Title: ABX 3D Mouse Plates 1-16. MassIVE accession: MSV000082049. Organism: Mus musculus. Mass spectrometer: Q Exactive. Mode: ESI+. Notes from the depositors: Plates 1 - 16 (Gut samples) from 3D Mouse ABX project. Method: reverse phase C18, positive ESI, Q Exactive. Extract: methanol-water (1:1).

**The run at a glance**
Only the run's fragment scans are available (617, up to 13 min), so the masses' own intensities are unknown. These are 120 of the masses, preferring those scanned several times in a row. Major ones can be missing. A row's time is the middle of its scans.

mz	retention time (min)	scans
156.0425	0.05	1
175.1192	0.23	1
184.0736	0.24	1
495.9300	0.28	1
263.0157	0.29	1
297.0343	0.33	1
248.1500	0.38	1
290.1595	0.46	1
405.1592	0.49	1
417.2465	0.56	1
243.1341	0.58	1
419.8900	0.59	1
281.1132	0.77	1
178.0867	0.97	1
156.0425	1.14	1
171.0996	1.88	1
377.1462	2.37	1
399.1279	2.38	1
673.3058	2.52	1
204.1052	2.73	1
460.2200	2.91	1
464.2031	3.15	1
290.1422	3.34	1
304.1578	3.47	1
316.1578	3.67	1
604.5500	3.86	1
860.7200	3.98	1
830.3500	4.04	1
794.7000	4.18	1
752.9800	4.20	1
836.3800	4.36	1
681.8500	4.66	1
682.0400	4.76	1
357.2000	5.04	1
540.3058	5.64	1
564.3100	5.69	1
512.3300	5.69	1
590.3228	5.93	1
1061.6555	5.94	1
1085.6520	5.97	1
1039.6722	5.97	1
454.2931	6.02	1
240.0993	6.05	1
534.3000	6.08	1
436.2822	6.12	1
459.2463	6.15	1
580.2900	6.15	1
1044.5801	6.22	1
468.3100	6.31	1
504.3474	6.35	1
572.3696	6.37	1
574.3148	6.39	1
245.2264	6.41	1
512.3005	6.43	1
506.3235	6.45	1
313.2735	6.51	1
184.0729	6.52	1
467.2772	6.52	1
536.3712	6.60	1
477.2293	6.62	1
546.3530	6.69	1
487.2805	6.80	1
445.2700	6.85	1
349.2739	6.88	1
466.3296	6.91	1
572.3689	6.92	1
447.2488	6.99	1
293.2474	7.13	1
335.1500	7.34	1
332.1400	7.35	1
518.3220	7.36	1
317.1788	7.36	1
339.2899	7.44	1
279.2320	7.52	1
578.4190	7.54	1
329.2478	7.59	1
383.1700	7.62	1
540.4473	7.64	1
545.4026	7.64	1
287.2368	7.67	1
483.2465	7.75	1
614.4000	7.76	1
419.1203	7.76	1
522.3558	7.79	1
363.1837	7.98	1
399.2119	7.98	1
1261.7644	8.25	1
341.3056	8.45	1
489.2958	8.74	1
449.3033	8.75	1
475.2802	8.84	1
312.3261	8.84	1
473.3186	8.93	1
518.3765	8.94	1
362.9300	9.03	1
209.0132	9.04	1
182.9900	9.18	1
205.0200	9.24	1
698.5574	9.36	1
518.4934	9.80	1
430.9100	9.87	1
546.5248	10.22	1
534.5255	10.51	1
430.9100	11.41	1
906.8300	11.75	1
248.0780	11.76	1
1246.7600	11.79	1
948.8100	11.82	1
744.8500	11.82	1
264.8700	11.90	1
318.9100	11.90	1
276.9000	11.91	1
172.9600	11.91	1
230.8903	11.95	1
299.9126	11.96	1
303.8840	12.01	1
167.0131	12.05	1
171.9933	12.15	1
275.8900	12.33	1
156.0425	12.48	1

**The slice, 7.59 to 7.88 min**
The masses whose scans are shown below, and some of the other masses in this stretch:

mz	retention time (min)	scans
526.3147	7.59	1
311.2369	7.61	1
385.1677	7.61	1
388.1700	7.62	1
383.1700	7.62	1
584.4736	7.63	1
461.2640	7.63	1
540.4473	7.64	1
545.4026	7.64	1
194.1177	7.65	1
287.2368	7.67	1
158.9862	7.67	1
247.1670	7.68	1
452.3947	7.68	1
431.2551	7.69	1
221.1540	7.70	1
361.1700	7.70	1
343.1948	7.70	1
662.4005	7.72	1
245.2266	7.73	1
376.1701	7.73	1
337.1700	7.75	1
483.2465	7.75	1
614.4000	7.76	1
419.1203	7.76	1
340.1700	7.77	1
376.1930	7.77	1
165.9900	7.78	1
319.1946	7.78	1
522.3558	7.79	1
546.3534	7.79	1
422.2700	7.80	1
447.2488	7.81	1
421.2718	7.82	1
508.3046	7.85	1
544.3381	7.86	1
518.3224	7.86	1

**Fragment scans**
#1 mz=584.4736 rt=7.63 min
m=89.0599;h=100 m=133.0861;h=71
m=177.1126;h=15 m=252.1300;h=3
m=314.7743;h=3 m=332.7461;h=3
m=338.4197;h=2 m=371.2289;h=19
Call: [M+NH4]+ of C30H62O9; a weak lead is CCCCCCCCCCCCCCOCCOCCOCCOCCOCCOCCOCCOCCO or something close to it. (p = 0.60). Likely class: Organooxygen compounds.
Peaks: 371.2289 = C16H35O9+; 177.1126 = C8H17O4+; 133.0861 = C6H13O3+; 89.0599 = C4H9O2+

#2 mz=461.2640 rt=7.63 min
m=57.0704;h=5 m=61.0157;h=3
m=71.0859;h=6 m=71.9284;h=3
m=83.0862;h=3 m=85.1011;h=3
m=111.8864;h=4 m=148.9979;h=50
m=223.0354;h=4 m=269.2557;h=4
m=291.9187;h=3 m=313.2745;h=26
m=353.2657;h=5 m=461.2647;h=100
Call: [M+Na]+ of C21H43O7P; a weak lead is CCCCCCCCCCCCCCCC(=O)OCC(O)COP(=O)(O)OCC or something close to it. (p = 0.53). Likely class: Glycerophospholipids.
Peaks: 461.2647 = C21H43NaO7P+ precursor; 353.2657 = C19H38NaO4+ (loss of C2H5O3P); 313.2745 = C19H37O3+ (loss of C2H6NaO4P); 223.0354 = C5H13NaO6P+; 148.9979 = C2H7NaO4P+; 85.1011 = C6H13+; 83.0862 = C6H11+; 71.0859 = C5H11+; 57.0704 = C4H9+

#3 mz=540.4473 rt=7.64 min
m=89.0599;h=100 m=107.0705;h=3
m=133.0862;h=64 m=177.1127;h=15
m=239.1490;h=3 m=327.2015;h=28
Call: [M+NH4]+ of C28H58O8; a weak lead is CCCCCCCCCCCCCCOCCOCCOCCOCCOCCOCCOCCO or something close to it. (p = 0.61). Likely class: Organooxygen compounds.
Peaks: 327.2015 = C14H31O8+

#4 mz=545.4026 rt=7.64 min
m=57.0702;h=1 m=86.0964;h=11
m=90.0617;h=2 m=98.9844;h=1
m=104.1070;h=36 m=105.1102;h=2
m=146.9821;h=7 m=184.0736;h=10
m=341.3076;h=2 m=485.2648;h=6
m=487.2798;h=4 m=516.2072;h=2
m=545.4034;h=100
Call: Appears at about the same time as scan 3, and together they fit one molecule, C28H58O8, as [M+NH4]+ there and [M+Na]+ here. Going by this scan only: Low-mass fragments fit 104.1070 C5H14NO+, 86.0964 C5H12N+.

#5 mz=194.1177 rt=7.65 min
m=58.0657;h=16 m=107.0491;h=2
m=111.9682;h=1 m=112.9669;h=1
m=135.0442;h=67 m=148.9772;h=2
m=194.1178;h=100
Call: Tentatively (4-carboxyphenyl)methyl-trimethylazanium, C[N+](C)(C)Cc1ccc(C(=O)O)cc1 (C11H16NO2, [M]+). (p = 0.58).
Peaks: 194.1178 = C11H16NO2+ precursor; 135.0442 = C8H7O2+ (loss of C3H9N); 58.0657 = C3H8N+ (loss of C8H8O2)
Candidates for C11H16NO2 [M]+, with the chance of each: (4-carboxyphenyl)methyl-trimethylazanium, C[N+](C)(C)Cc1ccc(C(=O)O)cc1 58%; (3-carboxyphenyl)methyl-trimethylazanium, C[N+](C)(C)Cc1cccc(C(=O)O)c1 6%; something else 36%

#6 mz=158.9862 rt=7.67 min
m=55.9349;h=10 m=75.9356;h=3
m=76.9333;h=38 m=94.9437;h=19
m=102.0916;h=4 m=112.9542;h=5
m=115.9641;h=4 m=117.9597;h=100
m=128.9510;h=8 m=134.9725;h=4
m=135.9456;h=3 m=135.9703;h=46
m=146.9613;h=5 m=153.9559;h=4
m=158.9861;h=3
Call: Reads as inorganic or metal-containing ion. (p = 0.80)

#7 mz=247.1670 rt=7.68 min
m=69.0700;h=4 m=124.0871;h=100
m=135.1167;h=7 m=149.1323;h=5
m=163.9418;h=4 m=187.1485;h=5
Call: Composition C12H19N6+; not identified further. A better scan would help confirm this. (p = 0.95).
Peaks: 124.0871 = C6H10N3+ (loss of C6H9N3)

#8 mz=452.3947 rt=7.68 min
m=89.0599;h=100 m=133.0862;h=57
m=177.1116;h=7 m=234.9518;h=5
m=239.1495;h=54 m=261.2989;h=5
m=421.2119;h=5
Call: [M+NH4]+ of C24H50O6; probably CCCCCCCCCCCCCCOCCOCCOCCOCCOCCO or a near isomer. (p = 0.74). Likely class: Organooxygen compounds.
Peaks: 239.1495 = C10H23O6+

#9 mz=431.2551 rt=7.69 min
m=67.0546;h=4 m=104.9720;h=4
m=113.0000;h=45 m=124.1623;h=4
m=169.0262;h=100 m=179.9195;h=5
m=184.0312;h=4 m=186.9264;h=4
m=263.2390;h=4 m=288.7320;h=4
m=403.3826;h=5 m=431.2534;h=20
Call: Best ion formula, uncertain: C24H35N2O5+. A better scan would help confirm this. Much of the strong signal is not assigned to this ion.

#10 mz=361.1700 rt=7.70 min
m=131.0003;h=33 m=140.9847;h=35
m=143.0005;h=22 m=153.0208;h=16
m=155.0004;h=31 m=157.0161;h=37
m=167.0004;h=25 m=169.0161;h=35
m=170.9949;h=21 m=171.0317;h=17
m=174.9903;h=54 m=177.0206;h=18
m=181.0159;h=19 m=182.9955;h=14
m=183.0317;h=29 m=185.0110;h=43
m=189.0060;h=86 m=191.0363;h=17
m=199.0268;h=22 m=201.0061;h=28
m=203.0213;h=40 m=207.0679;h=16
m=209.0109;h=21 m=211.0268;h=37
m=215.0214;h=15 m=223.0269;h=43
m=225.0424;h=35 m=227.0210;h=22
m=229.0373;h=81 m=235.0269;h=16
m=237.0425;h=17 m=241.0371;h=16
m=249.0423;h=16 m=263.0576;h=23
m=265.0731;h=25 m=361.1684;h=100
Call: Probably not a sample metabolite as such: nickel adduct ion, NiC17H35O2S+. (p = 0.69)

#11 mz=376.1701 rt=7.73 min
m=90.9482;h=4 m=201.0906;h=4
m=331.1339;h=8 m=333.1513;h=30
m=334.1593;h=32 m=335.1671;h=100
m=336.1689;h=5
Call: Precursor loses C2H2O to 334.1593. Ranked ion formulas (unconfirmed): C19H26N3O3S+, score 0.17.

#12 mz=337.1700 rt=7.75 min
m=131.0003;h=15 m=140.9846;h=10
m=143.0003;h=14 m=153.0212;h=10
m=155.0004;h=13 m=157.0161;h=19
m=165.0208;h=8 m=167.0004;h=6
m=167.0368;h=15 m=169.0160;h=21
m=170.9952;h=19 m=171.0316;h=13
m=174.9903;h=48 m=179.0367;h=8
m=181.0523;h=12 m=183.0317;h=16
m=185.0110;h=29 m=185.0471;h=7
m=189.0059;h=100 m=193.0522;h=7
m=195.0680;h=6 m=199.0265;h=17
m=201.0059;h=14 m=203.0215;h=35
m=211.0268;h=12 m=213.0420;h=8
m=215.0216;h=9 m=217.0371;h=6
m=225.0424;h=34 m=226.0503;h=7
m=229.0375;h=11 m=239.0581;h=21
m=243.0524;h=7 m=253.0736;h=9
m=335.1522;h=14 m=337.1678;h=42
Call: Probably not a sample metabolite as such: nickel adduct ion, NiC15H35O2S+. (p = 0.66)

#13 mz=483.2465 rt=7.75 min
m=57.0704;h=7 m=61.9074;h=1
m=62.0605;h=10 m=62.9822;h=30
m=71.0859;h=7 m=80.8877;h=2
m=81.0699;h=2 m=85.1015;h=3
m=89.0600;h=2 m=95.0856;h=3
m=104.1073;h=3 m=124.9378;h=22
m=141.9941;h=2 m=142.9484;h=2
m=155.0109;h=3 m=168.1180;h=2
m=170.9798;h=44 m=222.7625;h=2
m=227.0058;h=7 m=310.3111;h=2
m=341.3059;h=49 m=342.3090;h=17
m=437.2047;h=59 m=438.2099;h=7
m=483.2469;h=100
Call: Precursor loses C2H6O to 437.2047. Low-mass fragments fit 95.0856 C7H11+, 85.1015 C6H13+, 71.0859 C5H11+, 62.0605 C2H8NO+, 57.0704 C4H9+.

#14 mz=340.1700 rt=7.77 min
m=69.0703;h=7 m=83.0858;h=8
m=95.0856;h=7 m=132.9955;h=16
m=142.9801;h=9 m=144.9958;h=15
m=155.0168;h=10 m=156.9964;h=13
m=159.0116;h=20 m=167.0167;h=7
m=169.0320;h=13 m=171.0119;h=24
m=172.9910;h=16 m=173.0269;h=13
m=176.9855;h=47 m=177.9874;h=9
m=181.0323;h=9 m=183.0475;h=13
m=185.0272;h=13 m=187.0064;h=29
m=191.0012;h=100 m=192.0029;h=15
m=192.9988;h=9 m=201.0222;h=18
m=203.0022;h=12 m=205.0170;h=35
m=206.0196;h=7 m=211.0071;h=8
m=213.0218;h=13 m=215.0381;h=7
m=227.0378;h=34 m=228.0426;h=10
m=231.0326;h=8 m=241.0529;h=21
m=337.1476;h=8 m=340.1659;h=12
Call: Low-mass fragments fit 95.0856 C7H11+, 83.0858 C6H11+, 69.0703 C5H9+.

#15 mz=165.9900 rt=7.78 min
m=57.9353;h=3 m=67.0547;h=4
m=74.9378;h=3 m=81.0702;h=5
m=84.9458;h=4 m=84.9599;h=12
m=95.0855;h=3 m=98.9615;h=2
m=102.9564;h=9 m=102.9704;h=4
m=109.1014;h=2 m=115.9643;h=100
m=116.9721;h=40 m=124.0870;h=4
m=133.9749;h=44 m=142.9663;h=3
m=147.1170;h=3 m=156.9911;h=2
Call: Reads as inorganic or metal-containing ion. (p = 0.80)

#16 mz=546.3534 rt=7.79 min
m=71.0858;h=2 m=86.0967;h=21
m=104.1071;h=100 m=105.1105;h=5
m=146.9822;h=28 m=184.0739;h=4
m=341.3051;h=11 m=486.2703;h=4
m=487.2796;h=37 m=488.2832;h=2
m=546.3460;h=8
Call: C26H54NNaO7P+; most likely C26H54NO7P as [M+Na]+. No structure assigned. (p = 0.98). Likely class: Glycerophospholipids.
Peaks: 487.2796 = C23H45NaO7P+ (loss of C3H9N); 341.3051 = C21H41O3+; 146.9822 = C2H5NaO4P+; 104.1071 = C5H14NO+; 86.0967 = C5H12N+

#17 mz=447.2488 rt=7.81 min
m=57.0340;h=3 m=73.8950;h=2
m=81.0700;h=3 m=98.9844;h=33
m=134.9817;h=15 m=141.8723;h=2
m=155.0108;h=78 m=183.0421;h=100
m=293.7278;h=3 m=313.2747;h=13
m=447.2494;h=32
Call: C20H41NaO7P+; most likely C20H41O7P as [M+Na]+. No structure assigned. (p = 0.87). Likely class: Glycerophospholipids. A better scan would help confirm this.
Peaks: 447.2494 = C20H41NaO7P+ precursor; 313.2747 = C19H37O3+ (loss of CH4NaO4P); 134.9817 = CH5NaO4P+
Candidates for C20H41O7P [M+Na]+, with the chance of each: CCCCCCCCCCCCCCCC(=O)OCC(O)COP(=O)(O)OC 46%; CCCCCCCCCCCCCCCC(=O)OC(CO)COP(=O)(O)OC (in silico) 4%; something else 50%

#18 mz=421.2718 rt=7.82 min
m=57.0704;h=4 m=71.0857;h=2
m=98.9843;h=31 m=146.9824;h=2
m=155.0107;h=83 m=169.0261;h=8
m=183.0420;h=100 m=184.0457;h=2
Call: Best ion formula, uncertain: C21H42O6P+. (p = 0.58).
Peaks: 183.0420 = C5H12O5P+; 169.0261 = C4H10O5P+; 155.0107 = C3H8O5P+; 98.9843 = H4O4P+

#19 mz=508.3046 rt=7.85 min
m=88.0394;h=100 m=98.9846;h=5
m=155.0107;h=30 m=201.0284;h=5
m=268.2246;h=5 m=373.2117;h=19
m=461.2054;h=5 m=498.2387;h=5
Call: Tentatively the lipid LPS O-18:2 (C24H46NO8P, [M+H]+). (p = 0.63).
Peaks: 155.0107 = C3H8O5P+; 98.9846 = H4O4P+; 88.0394 = C3H6NO2+

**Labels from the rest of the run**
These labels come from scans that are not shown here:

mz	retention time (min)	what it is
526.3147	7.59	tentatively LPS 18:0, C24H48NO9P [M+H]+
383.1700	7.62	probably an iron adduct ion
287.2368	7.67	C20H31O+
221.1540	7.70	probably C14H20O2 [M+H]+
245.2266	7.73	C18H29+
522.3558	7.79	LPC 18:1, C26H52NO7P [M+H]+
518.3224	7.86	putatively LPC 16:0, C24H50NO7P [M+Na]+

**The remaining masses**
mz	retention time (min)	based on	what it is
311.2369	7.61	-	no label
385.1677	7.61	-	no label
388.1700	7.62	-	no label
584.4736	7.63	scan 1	tentatively CCCCCCCCCCCCCCOCCOCCOCCOCCOCCOCCOCCOCCO or an isomer, C30H62O9 [M+NH4]+, usually a lab contaminant
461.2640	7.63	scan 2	tentatively CCCCCCCCCCCCCCCC(=O)OCC(O)COP(=O)(O)OCC or an isomer, C21H43O7P [M+Na]+
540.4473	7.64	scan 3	tentatively CCCCCCCCCCCCCCOCCOCCOCCOCCOCCOCCOCCO or an isomer, C28H58O8 [M+NH4]+, usually a lab contaminant
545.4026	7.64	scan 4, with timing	probably [M+Na]+ of the molecule that gives 540.4473 (tentatively CCCCCCCCCCCCCCOCCOCCOCCOCCOCCOCCOCCO or an isomer), usually a lab contaminant
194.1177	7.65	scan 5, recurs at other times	tentatively (4-carboxyphenyl)methyl-trimethylazanium, C11H16NO2 [M]+, usually a lab contaminant (perhaps background, or a peak's tail)
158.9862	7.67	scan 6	probably an inorganic or metal-containing ion
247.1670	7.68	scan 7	probably C12H19N6+
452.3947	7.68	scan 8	likely CCCCCCCCCCCCCCOCCOCCOCCOCCOCCO or an isomer, C24H50O6 [M+NH4]+, usually a lab contaminant
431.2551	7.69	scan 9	tentatively C24H35N2O5+ (the spectrum may be mixed)
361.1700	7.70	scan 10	probably a nickel adduct ion
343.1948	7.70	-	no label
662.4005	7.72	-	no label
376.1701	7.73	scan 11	no label
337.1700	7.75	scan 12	probably a nickel adduct ion
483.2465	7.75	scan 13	no label
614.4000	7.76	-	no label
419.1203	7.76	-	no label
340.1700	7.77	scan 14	no label
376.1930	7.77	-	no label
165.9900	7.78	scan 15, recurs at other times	probably an inorganic or metal-containing ion (perhaps background, or a peak's tail)
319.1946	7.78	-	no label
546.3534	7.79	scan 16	probably C26H54NO7P [M+Na]+
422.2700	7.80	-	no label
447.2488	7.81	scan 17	probably C20H41O7P [M+Na]+
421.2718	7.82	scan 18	tentatively C21H42O6P+
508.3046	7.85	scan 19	tentatively LPS O-18:2, C24H46NO8P [M+H]+
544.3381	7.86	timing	probably [M+Na]+ of the molecule that gives 522.3558 (LPC 18:1)

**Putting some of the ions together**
- At 7.64 min, 2 masses probably come from one molecule, tentatively CCCCCCCCCCCCCCOCCOCCOCCOCCOCCOCCOCCO or an isomer (C28H58O8), usually a lab contaminant: 540.4473 [M+NH4]+ and 545.4026 [M+Na]+.
- At 7.79 min, 2 masses probably come from one molecule, LPC 18:1 (C26H52NO7P): 522.3558 [M+H]+ and 544.3381 [M+Na]+.